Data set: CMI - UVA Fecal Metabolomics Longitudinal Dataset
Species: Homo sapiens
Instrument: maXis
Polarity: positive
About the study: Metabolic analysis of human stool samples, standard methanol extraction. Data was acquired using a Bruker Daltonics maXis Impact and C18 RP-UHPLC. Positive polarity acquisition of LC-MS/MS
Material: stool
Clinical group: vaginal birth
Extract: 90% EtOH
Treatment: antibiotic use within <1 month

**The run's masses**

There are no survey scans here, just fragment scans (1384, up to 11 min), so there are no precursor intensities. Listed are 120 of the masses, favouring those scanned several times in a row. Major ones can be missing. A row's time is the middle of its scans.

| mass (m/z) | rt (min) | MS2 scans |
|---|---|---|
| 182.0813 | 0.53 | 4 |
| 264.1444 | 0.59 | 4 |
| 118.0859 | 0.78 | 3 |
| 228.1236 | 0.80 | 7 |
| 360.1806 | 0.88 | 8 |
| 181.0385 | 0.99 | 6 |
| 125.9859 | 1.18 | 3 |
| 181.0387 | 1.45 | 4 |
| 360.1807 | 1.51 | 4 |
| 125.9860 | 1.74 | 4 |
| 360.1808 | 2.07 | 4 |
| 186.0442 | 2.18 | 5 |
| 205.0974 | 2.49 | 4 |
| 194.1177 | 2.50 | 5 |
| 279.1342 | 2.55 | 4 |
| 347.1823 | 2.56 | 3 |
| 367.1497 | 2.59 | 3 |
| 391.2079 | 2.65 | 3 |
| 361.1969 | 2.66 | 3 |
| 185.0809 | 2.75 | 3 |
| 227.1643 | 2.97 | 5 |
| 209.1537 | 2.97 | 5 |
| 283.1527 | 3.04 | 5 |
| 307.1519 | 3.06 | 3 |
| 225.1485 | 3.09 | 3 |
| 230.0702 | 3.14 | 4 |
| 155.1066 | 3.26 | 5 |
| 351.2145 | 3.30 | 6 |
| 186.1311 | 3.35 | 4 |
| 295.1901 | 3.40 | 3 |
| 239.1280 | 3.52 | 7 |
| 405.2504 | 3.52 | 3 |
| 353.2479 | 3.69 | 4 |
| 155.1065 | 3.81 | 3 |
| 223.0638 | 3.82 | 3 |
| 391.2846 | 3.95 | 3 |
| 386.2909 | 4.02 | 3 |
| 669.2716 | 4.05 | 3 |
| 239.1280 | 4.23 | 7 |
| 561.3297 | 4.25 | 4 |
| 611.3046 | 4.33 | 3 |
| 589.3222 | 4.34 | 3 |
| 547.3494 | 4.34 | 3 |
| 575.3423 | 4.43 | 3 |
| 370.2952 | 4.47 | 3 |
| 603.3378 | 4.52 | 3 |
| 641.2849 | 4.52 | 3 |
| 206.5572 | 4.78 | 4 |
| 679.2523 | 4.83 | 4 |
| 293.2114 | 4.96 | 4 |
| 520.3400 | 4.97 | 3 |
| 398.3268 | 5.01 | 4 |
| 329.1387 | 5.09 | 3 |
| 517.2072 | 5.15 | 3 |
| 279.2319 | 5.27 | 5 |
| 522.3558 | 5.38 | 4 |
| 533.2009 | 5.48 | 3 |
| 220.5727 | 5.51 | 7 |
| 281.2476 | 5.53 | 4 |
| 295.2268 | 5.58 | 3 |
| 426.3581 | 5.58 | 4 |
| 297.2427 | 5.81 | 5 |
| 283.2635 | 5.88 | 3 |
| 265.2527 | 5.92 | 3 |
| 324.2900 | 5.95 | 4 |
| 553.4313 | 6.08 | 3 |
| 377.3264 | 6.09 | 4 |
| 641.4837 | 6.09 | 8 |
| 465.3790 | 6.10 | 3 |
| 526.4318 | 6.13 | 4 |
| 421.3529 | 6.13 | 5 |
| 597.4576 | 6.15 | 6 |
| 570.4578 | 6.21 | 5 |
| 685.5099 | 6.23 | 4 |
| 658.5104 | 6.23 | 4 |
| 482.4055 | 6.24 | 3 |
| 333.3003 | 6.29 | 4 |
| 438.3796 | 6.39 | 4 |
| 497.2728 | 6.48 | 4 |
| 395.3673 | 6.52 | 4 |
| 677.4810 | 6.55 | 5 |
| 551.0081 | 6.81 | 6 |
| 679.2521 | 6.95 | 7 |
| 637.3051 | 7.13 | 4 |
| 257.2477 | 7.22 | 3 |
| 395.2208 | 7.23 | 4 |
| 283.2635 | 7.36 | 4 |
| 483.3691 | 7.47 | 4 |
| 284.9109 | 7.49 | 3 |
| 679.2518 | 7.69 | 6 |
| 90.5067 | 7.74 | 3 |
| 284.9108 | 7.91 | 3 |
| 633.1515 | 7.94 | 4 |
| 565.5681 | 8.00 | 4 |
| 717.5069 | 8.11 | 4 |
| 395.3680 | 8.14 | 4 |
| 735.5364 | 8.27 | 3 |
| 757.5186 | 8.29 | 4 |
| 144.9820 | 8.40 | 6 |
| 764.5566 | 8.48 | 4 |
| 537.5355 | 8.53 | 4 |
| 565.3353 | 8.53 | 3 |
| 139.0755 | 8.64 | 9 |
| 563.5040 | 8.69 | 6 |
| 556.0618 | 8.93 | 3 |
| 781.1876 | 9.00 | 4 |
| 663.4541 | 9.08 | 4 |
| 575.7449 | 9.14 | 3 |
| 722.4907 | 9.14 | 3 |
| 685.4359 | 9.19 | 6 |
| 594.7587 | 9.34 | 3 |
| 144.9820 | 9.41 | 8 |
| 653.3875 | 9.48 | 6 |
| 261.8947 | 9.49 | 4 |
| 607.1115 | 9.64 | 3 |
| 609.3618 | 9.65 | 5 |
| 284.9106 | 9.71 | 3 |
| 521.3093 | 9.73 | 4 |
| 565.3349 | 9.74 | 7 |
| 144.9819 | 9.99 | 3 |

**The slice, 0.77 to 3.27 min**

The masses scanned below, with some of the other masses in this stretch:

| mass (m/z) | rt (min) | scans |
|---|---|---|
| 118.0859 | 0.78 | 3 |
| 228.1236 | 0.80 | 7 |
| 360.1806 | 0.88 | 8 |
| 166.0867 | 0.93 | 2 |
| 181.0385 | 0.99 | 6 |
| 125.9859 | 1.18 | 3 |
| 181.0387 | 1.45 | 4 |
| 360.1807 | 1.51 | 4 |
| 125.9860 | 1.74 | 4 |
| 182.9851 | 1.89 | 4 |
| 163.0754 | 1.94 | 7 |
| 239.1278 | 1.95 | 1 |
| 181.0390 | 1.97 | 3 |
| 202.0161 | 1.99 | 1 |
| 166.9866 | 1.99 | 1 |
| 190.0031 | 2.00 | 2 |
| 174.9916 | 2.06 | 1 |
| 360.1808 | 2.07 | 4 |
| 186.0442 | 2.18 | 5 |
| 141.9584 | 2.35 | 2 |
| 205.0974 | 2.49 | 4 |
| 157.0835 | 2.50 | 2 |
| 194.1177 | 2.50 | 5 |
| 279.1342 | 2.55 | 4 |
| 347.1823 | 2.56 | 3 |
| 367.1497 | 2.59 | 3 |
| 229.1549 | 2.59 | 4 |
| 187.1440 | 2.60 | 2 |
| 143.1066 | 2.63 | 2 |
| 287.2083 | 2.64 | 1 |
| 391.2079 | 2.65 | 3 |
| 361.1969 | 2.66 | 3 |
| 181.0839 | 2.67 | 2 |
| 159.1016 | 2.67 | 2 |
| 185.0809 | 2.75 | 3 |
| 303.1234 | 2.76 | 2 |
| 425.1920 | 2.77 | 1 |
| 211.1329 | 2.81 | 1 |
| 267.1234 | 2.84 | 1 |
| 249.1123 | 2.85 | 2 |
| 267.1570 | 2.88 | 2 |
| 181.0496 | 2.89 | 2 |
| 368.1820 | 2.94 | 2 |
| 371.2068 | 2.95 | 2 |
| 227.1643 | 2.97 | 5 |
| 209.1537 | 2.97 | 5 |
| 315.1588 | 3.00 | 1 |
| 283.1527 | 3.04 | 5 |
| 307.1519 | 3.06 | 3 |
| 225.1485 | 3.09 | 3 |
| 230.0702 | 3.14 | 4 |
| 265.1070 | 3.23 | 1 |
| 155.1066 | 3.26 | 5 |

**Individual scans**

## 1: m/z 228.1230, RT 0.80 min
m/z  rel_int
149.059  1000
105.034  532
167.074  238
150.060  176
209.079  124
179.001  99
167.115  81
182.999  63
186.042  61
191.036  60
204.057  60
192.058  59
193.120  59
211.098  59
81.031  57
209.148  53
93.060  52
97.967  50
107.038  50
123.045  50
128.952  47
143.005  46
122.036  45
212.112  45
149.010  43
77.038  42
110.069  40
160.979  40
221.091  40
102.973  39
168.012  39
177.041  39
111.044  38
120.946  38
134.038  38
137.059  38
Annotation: The ion is C11H18NO4+. Confidence 0.92.
Peak assignments:
- 149.059 C9H9O2+
- 105.034 C7H5O+
- 77.038 C6H5+

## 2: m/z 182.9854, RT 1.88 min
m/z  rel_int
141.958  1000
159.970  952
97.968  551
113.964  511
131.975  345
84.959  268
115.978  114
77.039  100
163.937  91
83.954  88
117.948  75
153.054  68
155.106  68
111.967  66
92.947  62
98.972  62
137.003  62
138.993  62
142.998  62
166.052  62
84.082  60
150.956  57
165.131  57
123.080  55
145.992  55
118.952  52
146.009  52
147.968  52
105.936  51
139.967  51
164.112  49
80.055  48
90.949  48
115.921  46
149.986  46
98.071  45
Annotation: Reads as inorganic or metal-containing ion. Confidence 0.80.

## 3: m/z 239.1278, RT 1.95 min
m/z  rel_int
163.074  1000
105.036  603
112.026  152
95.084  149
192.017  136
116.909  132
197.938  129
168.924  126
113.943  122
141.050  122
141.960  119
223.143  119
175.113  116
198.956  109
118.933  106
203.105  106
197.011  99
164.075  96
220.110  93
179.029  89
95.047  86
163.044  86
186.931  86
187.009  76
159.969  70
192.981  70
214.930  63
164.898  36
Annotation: Best ion formula, uncertain: C13H19O4+. Much of the strong signal is not assigned to this ion.

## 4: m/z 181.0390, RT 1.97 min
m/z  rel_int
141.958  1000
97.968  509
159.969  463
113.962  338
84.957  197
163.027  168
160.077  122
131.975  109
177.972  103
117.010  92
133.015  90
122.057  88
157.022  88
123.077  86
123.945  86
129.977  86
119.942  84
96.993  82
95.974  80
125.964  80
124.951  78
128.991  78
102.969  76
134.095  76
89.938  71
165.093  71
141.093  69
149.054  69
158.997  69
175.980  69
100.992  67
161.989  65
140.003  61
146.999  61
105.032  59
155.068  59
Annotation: Reads as inorganic or metal-containing ion. This scan alone may not settle the call. Confidence 0.78.

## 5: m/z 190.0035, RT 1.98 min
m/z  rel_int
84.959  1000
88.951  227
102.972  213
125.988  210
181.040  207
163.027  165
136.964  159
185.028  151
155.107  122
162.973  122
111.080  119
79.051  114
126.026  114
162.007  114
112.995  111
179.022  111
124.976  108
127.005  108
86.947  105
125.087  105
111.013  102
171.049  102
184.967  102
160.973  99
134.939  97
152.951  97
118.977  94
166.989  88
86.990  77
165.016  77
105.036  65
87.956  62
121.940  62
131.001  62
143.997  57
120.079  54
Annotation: Losses from the precursor: CH2O2 + H2O to 125.988.

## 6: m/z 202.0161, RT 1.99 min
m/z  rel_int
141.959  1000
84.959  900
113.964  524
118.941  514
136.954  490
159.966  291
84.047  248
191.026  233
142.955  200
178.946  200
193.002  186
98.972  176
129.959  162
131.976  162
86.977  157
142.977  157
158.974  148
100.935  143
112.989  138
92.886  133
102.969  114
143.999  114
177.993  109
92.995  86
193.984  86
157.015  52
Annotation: Reads as inorganic or metal-containing ion. Confidence 0.65.

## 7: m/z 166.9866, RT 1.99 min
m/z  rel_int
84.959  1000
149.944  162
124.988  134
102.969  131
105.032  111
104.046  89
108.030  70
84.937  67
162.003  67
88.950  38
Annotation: Reads as inorganic or metal-containing ion. Confidence 0.80.

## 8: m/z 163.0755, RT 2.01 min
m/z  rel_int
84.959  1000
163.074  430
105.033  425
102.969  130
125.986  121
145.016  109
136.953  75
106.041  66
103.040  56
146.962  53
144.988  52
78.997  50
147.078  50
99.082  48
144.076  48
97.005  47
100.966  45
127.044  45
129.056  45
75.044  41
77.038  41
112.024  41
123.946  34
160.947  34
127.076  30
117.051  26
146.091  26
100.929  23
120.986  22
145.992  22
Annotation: The ion is C10H11O2+. Much of the strong signal is not assigned to this ion.

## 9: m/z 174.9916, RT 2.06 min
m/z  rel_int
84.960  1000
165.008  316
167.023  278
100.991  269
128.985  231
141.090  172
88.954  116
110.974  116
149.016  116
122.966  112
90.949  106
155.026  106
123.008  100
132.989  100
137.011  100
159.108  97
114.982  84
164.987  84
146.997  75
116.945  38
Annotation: Losses from the precursor: CH2O2 to 128.985, C2H2O3 to 100.991.

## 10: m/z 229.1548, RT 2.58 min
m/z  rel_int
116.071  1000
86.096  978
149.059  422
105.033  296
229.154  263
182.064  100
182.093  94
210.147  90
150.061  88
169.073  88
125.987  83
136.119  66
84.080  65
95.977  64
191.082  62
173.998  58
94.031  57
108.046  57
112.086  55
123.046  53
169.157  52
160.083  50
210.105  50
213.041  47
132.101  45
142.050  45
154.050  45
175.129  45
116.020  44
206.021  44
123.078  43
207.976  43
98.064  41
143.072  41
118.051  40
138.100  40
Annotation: Ion C11H21N2O3+, likely [M+H]+ of C11H20N2O3; structure open. Confidence 0.93. Class: Carboxylic acids and derivatives.
Peak assignments:
- 229.154 C11H21N2O3+ precursor
- 142.050 C6H8NO3+ loss of C5H13N
- 132.101 C6H14NO2+ loss of C5H7NO
- 116.071 C5H10NO2+
- 105.033 C7H5O+
- 86.096 C5H12N+
- 84.080 C5H10N+

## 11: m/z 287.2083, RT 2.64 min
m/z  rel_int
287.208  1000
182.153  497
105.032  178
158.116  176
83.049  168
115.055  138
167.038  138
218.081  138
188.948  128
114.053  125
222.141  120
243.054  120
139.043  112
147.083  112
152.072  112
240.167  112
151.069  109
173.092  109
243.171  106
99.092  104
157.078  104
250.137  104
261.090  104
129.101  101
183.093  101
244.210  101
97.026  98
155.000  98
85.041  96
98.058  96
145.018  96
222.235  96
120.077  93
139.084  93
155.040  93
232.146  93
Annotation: By mass alone: 173.092 C7H13N2O3+, 99.092 C5H11N2+, 83.049 C5H7O+.

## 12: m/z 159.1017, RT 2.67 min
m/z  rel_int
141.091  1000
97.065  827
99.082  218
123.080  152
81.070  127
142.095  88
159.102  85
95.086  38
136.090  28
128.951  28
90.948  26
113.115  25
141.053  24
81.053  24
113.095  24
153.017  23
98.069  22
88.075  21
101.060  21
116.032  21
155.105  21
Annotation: Ion C8H15O3+, likely [M+H]+ of C8H14O3; structure open. Confidence 0.98.
Peak assignments:
- 159.102 C8H15O3+ precursor
- 141.091 C8H13O2+ loss of H2O
- 123.080 C8H11O+ loss of 2 H2O
- 97.065 C6H9O+ loss of C2H6O2
- 81.070 C6H9+ loss of C2H6O3
Possible structures for C8H14O3 [M+H]+ (probability):
- 7-keto-n-caprylic acid, CC(=O)CCCCCC(=O)O 0.10
- none of these 0.90

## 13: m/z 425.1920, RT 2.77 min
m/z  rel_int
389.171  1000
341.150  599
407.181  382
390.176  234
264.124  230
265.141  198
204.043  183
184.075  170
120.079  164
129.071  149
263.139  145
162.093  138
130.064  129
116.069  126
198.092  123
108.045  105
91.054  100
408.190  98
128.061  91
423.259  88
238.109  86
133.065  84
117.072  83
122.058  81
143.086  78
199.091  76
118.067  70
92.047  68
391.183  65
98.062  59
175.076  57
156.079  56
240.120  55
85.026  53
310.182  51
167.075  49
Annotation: Ion C20H29N2O8+, likely [M+H]+ of C20H28N2O8; structure open. Confidence 0.93. Class: Carboxylic acids and derivatives.
Peak assignments:
- 407.181 C20H27N2O7+ loss of H2O
- 389.171 C20H25N2O6+ loss of 2 H2O
- 341.150 C19H21N2O4+
- 263.139 C14H19N2O3+
- 198.092 C13H12NO+
- 184.075 C12H10NO+
- 143.086 C11H11+
- 133.065 C9H9O+
- 130.064 C9H8N+
- 108.045 C6H6NO+
- 91.054 C7H7+
Possible structures for C20H28N2O8 [M+H]+ (probability):
- O=C(CNC(Cc1ccccc1)C(=O)N1CCCC1C(=O)O)C(O)C(O)C(O)CO (in silico) 0.11
- O=C(O)C1CCCN1C(=O)C(Cc1ccccc1)NCC1(O)OC(CO)C(O)C1O (in silico) 0.04
- none of these 0.85

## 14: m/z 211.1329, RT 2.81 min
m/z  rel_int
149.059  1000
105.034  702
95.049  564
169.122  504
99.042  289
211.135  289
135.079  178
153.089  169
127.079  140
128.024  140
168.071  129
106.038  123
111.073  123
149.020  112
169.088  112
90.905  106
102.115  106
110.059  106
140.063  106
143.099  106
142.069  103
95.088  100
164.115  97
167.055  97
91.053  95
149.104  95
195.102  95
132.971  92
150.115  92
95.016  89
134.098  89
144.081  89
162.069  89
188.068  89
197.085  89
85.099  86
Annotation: The ion is C12H19O3+. Confidence 0.98.
Peak assignments:
- 211.135 C12H19O3+ precursor
- 195.102 C11H15O3+ loss of CH4
- 169.122 C10H17O2+ loss of C2H2O
- 149.059 C9H9O2+
- 105.034 C7H5O+
- 95.049 C6H7O+

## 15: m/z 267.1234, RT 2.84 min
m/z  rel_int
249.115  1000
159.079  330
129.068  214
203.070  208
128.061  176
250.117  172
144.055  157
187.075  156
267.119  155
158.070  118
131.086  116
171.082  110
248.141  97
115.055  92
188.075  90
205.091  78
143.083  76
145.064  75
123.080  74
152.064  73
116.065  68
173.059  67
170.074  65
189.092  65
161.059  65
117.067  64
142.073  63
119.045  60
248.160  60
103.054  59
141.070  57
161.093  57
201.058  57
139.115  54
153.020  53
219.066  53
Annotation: The ion is C14H19O5+. This scan alone may not settle the call.

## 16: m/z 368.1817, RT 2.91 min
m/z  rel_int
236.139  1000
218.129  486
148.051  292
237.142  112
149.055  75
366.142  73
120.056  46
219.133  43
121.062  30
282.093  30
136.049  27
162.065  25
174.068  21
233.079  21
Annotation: Ion C17H26N3O6+, likely [M+H]+ of C17H25N3O6; structure open. Confidence 0.94. Class: Pyrimidine nucleosides.
Peak assignments:
- 236.139 C12H18N3O2+
- 218.129 C12H16N3O+
- 148.051 C7H6N3O+
- 120.056 C6H6N3+
Possible structures for C17H25N3O6 [M+H]+ (probability):
- CCCCCC(O)c1cnc2ccn(C3OC(CO)C(O)C3O)c(=O)n12 (in silico) 0.15
- none of these 0.85

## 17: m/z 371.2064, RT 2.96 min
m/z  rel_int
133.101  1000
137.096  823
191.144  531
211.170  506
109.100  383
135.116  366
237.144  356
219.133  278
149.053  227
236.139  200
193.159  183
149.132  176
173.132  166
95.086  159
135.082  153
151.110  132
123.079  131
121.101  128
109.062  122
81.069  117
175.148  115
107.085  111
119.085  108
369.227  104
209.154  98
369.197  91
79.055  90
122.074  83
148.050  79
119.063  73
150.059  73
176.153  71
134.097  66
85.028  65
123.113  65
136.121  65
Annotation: The ion is C19H31O7+. Confidence 0.97.
Peak assignments:
- 211.170 C13H23O2+
- 209.154 C13H21O2+
- 193.159 C13H21O+
- 191.144 C13H19O+
- 175.148 C13H19+
- 173.132 C13H17+
- 149.132 C11H17+
- 137.096 C9H13O+
- 135.116 C10H15+
- 133.101 C10H13+
- 121.101 C9H13+
- 119.085 C9H11+
- 109.100 C8H13+
- 107.085 C8H11+
- 95.086 C7H11+
- 85.028 C4H5O2+
- 81.069 C6H9+
- 79.055 C6H7+

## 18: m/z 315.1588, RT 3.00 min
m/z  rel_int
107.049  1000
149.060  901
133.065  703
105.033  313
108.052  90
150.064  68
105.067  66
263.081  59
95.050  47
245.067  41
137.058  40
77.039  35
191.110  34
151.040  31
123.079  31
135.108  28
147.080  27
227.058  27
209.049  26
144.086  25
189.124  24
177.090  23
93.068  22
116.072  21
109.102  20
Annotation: Likely Platyphyllonol, O=C(CCc1ccc(O)cc1)CC(O)CCc1ccc(O)cc1 or a close isomer (C19H22O4, [M+H]+). Confidence 0.82. Class: Diarylheptanoids.
Peak assignments:
- 149.060 C9H9O2+
- 133.065 C9H9O+
- 107.049 C7H7O+
- 105.033 C7H5O+
- 95.050 C6H7O+
Possible structures for C19H22O4 [M+H]+ (probability):
- Platyphyllonol, O=C(CCc1ccc(O)cc1)CC(O)CCc1ccc(O)cc1 0.36
- none of these 0.64

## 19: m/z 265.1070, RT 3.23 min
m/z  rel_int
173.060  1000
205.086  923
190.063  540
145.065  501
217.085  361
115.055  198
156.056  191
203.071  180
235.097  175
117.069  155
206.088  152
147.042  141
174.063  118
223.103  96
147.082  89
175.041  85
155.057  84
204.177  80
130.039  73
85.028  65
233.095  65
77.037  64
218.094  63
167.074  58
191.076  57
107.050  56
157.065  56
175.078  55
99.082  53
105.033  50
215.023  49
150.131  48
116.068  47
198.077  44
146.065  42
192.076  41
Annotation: The ion is C14H17O5+. Confidence 1.00.
Peak assignments:
- 235.097 C13H15O4+ loss of CH2O
- 217.085 C13H13O3+ loss of CH4O2
- 205.086 C12H13O3+ loss of C2H4O2
- 203.071 C12H11O3+ loss of C2H6O2
- 190.063 C11H10O3+•
- 173.060 C11H9O2+ loss of C3H8O3
- 157.065 C11H9O+
- 156.056 C11H8O+•
- 145.065 C10H9O+
- 117.069 C9H9+
- 115.055 C9H7+
- 105.033 C7H5O+
- 85.028 C4H5O2+
Possible structures for C14H16O5 [M+H]+ (probability):
- COC(=O)C=CC=Cc1cc(OC)c(O)c(OC)c1 0.13
- none of these 0.87

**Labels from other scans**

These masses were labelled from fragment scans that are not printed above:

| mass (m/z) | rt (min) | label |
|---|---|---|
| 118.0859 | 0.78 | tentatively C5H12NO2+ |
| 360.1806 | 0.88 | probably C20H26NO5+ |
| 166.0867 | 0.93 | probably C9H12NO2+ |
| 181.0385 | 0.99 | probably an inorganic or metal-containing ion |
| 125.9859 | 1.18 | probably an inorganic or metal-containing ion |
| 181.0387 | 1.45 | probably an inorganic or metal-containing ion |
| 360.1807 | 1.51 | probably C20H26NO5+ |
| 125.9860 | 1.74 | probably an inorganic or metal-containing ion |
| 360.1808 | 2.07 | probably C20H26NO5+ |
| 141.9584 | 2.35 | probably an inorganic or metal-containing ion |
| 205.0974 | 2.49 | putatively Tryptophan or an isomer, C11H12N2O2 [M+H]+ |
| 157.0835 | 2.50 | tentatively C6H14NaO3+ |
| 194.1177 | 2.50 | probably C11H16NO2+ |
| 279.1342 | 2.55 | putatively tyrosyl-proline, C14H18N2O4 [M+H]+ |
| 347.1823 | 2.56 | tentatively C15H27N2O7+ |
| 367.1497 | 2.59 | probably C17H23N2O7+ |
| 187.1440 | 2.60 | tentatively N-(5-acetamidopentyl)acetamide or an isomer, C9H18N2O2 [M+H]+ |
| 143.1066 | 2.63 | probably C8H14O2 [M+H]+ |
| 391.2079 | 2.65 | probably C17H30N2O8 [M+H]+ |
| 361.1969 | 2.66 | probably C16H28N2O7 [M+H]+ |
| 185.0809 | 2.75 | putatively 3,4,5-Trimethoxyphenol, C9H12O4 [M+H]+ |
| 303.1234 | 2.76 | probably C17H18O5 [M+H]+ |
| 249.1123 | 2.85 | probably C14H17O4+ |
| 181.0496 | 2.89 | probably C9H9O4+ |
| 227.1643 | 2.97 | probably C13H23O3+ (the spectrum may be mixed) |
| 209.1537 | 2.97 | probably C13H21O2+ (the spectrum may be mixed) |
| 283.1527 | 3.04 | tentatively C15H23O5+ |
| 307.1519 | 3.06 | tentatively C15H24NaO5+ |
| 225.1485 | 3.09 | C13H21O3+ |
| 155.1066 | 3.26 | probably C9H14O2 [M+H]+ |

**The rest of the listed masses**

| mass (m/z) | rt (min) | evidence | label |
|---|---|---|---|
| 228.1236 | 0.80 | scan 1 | C11H18NO4+ |
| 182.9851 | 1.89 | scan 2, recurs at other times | probably an inorganic or metal-containing ion (perhaps background, or a peak's tail) |
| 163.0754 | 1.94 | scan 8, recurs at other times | probably C10H11O2+ (the spectrum may be mixed) (perhaps background, or a peak's tail) |
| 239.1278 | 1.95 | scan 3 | tentatively C13H19O4+ (the spectrum may be mixed) |
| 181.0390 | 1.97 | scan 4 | probably an inorganic or metal-containing ion |
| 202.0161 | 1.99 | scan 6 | probably an inorganic or metal-containing ion |
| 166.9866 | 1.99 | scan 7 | probably an inorganic or metal-containing ion |
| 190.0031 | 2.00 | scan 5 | unassigned |
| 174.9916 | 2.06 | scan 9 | unassigned |
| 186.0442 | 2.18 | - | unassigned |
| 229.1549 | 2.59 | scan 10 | probably C11H20N2O3 [M+H]+ |
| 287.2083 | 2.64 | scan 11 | unassigned |
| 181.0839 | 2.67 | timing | probably [M+Na]+ of the molecule that gives 159.1016 (C8H14O3) |
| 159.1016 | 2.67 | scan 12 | probably C8H14O3 [M+H]+ |
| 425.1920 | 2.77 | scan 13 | probably C20H28N2O8 [M+H]+ |
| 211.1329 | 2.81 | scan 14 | C12H19O3+ |
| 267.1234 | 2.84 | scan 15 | probably C14H19O5+ |
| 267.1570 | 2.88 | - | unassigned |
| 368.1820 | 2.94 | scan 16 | probably C17H25N3O6 [M+H]+ |
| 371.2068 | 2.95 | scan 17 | C19H31O7+ |
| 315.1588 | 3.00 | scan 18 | likely Platyphyllonol or an isomer, C19H22O4 [M+H]+ |
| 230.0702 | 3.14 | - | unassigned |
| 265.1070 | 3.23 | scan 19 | C14H17O5+ |

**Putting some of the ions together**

- At 2.67 min, 2 masses probably come from one molecule, C8H14O3: 159.1016 [M+H]+ and 181.0839 [M+Na]+.